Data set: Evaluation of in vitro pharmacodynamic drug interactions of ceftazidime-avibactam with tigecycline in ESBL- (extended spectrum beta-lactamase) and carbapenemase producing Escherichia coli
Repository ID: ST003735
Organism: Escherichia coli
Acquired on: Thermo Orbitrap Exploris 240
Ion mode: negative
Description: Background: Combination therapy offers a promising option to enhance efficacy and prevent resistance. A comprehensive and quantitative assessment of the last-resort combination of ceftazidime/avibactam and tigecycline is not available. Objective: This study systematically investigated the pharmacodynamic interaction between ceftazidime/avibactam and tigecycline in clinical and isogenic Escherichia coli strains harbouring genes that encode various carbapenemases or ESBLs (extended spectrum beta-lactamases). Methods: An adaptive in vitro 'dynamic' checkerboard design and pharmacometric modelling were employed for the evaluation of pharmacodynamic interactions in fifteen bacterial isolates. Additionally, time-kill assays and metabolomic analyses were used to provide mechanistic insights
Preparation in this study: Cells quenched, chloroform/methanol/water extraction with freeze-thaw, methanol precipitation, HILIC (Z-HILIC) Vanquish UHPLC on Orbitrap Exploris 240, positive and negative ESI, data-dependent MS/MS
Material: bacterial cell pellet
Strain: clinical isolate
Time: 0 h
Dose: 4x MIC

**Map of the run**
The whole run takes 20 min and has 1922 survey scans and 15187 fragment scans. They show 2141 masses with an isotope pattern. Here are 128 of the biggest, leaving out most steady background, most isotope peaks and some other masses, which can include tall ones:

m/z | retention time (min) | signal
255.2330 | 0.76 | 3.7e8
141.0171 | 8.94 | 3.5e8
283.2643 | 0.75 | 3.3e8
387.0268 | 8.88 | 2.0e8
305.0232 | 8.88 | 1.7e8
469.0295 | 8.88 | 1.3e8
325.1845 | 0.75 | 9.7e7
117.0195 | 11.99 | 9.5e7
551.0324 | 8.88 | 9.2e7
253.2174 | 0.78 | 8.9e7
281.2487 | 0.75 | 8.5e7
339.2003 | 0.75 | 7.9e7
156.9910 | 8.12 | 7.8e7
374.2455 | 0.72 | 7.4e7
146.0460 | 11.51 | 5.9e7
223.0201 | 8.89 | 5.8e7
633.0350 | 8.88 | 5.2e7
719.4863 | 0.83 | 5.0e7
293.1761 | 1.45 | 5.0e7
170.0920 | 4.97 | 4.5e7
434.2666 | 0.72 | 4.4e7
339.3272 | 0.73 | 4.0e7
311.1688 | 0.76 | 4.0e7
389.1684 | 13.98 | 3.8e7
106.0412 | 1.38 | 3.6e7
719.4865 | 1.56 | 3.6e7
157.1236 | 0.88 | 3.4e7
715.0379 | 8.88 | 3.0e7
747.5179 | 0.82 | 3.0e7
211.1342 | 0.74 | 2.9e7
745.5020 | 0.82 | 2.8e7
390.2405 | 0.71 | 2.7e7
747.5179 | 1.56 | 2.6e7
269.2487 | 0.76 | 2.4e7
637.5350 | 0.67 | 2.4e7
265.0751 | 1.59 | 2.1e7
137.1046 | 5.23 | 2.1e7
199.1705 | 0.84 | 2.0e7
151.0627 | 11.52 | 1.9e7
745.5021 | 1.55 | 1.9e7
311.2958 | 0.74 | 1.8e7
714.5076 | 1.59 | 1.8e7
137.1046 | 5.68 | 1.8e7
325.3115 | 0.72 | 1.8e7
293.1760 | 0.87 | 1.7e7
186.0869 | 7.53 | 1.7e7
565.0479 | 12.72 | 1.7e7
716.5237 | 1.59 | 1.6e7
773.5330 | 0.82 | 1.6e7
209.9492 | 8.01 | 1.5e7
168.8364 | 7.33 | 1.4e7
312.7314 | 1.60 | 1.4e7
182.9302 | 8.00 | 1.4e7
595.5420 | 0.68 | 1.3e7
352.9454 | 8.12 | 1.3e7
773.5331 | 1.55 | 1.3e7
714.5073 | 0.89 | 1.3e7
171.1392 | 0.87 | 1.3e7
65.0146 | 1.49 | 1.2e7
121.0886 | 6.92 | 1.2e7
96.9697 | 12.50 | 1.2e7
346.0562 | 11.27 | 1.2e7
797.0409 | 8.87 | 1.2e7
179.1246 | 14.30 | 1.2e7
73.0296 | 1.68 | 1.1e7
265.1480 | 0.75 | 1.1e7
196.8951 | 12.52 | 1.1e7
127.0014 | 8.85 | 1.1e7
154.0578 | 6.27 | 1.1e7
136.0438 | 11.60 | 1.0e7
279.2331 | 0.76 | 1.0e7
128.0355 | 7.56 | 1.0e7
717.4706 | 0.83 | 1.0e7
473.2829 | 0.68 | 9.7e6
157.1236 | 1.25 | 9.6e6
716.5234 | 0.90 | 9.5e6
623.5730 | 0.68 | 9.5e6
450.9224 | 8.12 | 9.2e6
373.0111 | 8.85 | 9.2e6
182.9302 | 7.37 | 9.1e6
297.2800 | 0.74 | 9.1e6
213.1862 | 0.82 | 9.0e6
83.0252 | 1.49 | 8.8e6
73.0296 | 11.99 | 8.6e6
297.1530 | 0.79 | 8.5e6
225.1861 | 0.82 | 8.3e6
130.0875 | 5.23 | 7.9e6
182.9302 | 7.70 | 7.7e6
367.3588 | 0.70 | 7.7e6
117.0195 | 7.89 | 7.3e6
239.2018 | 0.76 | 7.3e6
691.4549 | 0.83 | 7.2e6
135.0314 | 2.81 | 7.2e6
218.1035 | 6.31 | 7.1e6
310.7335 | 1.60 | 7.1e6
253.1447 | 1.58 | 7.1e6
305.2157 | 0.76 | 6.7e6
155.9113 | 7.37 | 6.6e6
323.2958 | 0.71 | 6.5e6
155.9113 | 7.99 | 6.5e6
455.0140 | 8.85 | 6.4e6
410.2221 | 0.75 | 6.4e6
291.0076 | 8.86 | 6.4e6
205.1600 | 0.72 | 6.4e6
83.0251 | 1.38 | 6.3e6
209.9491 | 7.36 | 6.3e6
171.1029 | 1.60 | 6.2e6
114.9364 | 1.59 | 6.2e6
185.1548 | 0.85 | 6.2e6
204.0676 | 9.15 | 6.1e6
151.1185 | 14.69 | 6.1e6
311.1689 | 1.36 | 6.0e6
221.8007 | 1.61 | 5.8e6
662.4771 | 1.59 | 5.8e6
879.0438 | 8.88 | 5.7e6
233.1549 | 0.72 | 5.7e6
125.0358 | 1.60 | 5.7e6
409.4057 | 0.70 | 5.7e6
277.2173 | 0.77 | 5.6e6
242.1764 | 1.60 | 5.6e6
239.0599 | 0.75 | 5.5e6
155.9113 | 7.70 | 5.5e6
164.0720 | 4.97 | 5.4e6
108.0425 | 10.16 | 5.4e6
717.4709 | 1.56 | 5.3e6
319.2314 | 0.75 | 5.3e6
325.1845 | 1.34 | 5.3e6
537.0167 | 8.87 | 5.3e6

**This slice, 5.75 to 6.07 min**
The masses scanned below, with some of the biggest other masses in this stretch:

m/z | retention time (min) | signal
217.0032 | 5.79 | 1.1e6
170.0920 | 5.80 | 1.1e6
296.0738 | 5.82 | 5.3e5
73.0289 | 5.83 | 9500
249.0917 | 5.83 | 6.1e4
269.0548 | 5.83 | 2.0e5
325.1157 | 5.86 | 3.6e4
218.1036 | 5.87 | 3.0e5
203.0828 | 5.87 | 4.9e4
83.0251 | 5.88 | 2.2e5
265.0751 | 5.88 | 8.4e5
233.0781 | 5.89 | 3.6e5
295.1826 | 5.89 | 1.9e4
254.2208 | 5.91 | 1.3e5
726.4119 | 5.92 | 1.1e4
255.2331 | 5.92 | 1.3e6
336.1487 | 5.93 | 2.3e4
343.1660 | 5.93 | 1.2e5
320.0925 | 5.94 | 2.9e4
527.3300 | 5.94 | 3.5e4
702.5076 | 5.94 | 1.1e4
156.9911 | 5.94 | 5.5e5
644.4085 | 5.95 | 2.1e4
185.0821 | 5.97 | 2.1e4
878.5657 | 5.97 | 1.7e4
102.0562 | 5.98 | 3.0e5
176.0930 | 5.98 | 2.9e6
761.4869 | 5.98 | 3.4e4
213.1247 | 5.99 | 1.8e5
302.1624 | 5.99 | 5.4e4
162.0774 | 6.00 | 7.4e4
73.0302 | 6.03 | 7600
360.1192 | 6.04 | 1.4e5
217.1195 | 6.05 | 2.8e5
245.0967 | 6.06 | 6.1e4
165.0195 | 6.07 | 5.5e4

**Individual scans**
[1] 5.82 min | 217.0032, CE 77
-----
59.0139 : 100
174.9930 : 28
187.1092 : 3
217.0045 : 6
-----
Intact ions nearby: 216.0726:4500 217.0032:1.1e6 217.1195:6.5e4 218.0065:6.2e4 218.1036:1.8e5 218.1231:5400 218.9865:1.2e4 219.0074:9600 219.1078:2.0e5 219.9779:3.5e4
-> Mass differences fit C2H2O to 174.9930. Tentative formulas, best first: C4H11O6P2- 0.29.

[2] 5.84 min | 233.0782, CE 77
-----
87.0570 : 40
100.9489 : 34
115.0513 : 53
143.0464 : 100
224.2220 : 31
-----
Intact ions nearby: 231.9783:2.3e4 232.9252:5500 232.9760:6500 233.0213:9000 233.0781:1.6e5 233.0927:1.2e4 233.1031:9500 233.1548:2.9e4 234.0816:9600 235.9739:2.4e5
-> Ion formula probably C8H13N2O6-. (p = 0.81).
Peak assignments: m/z 143.0464 C5H7N2O3- loss of C3H6O3; m/z 115.0513 C4H7N2O2-; m/z 87.0570 C3H7N2O-
Candidates for C8H14N2O6 [M-H]-, with the chance of each: CCOC(=O)C(N)C(=O)NCC(O)C(=O)O (0.14); O=CNCC(=O)NC1OC(CO)C(O)C1O (0.03); other (0.83)

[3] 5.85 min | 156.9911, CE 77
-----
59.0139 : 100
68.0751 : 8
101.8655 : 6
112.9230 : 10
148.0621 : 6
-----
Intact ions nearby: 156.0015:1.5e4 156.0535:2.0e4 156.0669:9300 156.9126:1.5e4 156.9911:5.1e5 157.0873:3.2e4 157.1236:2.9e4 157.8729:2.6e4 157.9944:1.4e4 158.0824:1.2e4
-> Mass differences fit H3PO4 to 59.0139.

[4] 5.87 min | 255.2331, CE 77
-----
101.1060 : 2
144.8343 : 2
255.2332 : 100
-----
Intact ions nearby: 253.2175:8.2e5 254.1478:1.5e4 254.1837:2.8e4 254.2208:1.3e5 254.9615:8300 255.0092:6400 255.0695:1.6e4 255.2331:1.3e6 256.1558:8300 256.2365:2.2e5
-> Ion formula probably C16H31O2-. This scan alone may not settle the call.

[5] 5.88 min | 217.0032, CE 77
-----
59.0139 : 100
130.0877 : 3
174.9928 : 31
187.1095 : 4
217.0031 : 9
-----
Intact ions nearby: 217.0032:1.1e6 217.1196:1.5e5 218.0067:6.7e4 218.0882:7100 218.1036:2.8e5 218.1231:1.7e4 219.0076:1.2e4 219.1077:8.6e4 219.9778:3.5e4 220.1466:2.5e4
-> Mass differences fit C2H2O to 174.9928. Tentative formulas, best first: C4H11O6P2- 0.19; C5H5N4O4S- 0.10.

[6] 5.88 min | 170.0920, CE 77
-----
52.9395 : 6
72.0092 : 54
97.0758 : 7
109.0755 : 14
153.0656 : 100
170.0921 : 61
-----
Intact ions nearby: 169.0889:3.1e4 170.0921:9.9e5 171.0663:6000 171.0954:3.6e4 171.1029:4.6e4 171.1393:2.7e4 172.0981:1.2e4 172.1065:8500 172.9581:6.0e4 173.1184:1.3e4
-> Mass differences fit NH3 to 153.0656.

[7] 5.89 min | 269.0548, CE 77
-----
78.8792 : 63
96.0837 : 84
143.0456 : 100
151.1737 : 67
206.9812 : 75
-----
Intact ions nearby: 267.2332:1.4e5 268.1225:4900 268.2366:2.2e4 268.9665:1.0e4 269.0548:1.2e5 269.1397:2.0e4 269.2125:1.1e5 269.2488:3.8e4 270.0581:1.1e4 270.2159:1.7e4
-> The ion is C8H14ClN2O6-. This ion alone may not settle the call. The spectrum may be mixed.

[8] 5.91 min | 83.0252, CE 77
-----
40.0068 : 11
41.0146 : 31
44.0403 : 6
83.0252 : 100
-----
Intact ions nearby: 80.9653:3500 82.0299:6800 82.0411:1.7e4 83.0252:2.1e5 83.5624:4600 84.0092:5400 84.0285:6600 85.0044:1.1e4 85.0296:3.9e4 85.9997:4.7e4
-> The ion is C3H3N2O-. (p = 1.00).
Candidates for C3H4N2O [M-H]-, with the chance of each: 1,3-Dihydroimidazol-2-one, O=c1[nH]cc[nH]1 (0.11); other (0.89)

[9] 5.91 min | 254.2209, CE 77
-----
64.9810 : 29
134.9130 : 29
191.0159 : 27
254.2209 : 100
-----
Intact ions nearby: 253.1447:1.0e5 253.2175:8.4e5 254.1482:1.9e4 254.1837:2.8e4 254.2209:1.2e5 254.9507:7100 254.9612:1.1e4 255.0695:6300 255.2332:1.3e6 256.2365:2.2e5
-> The ion is C16H29O2-. The selected precursor is its M+1 isotope peak.

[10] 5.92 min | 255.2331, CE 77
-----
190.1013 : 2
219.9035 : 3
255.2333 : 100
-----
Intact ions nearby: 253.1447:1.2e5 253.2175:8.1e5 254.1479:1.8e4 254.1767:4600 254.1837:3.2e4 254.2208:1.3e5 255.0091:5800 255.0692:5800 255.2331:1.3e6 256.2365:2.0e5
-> The ion is C16H31O2-. This scan alone may not settle the call.

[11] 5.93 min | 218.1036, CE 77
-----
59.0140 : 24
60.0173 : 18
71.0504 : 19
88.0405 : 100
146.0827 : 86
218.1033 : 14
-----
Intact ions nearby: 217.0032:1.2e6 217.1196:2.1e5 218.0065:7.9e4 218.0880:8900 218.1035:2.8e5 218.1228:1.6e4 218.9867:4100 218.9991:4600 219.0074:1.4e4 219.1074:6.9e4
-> Likely pantothenic acid, CC(C)(CO)C(O)C(=O)NCCC(=O)O (C9H17NO5, [M-H]-). (p = 0.89).
Peak assignments: m/z 218.1033 C9H16NO5- precursor; m/z 146.0827 C6H12NO3- (piece *NC(=O)C(O)C(C)(C)CO); m/z 88.0405 C3H6NO2-; m/z 71.0504 C4H7O- (piece *C(C)(C)CO); m/z 59.0140 C2H3O2- acetate or sugar cross-ring ion
Candidates for C9H17NO5 [M-H]-, with the chance of each: pantothenic acid, CC(C)(CO)C(O)C(=O)NCCC(=O)O (0.89); other (0.11)

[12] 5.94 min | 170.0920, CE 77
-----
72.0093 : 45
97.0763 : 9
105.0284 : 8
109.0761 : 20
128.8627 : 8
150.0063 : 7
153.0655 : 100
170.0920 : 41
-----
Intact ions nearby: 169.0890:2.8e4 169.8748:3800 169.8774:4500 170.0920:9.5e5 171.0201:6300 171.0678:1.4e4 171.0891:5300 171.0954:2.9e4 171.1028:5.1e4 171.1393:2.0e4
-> Mass differences fit NH3 to 153.0655.

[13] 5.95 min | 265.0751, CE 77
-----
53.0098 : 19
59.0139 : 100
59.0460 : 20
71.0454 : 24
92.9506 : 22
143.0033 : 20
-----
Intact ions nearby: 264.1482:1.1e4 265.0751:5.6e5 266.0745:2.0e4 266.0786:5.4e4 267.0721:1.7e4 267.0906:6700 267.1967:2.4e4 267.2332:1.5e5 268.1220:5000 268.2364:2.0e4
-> The ion is C10H17O6S-. This scan alone may not settle the call.

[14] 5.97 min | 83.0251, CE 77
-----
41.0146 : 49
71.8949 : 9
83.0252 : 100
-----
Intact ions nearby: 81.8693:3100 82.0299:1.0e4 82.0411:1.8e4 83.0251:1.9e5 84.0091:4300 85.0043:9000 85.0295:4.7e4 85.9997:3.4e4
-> The ion is C3H3N2O-. This scan alone may not settle the call. (p = 0.98).
Candidates for C3H4N2O [M-H]-, with the chance of each: 1,3-Dihydroimidazol-2-one, O=c1[nH]cc[nH]1 (0.26); Cyanoacetamide, N#CCC(N)=O (0.03); 4H-1,3-oxazol-5-imine, N=C1CN=CO1 (0.03); other (0.68)

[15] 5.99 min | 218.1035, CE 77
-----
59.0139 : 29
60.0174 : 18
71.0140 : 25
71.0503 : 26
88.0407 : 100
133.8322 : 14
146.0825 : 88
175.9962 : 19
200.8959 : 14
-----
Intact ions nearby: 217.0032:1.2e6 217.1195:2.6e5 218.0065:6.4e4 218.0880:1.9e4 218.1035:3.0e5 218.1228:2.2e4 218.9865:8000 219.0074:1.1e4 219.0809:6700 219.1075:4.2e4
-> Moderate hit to pantothenic acid, CC(C)(CO)C(O)C(=O)NCCC(=O)O; C9H17NO5 as [M-H]-. The formula is firmer than the structure.
Peak assignments: m/z 146.0825 C6H12NO3- loss of C3H4O2; m/z 88.0407 C3H6NO2-; m/z 71.0503 C4H7O-; m/z 71.0140 C3H3O2-; m/z 59.0139 C2H3O2-

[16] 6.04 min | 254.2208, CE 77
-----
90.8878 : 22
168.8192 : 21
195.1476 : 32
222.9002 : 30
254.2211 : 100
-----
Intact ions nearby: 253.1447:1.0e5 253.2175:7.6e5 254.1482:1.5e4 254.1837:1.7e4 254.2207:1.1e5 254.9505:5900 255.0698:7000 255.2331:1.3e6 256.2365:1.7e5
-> The ion is C16H29O2-. The selected precursor is its M+1 isotope peak.

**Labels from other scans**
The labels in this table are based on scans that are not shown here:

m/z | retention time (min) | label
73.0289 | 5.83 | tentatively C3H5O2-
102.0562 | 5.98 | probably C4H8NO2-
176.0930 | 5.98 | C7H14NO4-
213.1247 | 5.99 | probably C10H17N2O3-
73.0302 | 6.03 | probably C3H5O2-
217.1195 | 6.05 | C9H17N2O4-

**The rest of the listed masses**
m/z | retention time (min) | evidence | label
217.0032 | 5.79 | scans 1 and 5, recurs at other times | unknown (perhaps background, or a peak's tail)
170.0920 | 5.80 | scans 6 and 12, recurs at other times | unknown (perhaps background, or a peak's tail)
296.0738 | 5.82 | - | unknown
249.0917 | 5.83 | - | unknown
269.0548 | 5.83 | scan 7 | probably C8H14ClN2O6- (the spectrum may be mixed)
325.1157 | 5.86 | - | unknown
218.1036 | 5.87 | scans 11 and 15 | likely pantothenic acid, C9H17NO5 [M-H]-
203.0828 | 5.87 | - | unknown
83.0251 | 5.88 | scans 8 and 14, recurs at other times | C3H3N2O- (perhaps background, or a peak's tail)
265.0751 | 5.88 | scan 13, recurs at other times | probably C10H17O6S- (perhaps background, or a peak's tail)
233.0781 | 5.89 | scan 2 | tentatively C8H13N2O6-
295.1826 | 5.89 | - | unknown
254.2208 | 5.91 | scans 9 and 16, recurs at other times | perhaps an isotope peak of C16H29O2- (perhaps background, or a peak's tail)
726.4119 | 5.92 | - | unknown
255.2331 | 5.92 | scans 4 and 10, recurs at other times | tentatively C16H31O2- (perhaps background, or a peak's tail)
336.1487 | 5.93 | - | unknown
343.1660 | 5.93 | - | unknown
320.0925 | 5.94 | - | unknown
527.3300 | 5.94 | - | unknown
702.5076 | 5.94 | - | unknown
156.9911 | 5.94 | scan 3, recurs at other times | unknown (perhaps background, or a peak's tail)
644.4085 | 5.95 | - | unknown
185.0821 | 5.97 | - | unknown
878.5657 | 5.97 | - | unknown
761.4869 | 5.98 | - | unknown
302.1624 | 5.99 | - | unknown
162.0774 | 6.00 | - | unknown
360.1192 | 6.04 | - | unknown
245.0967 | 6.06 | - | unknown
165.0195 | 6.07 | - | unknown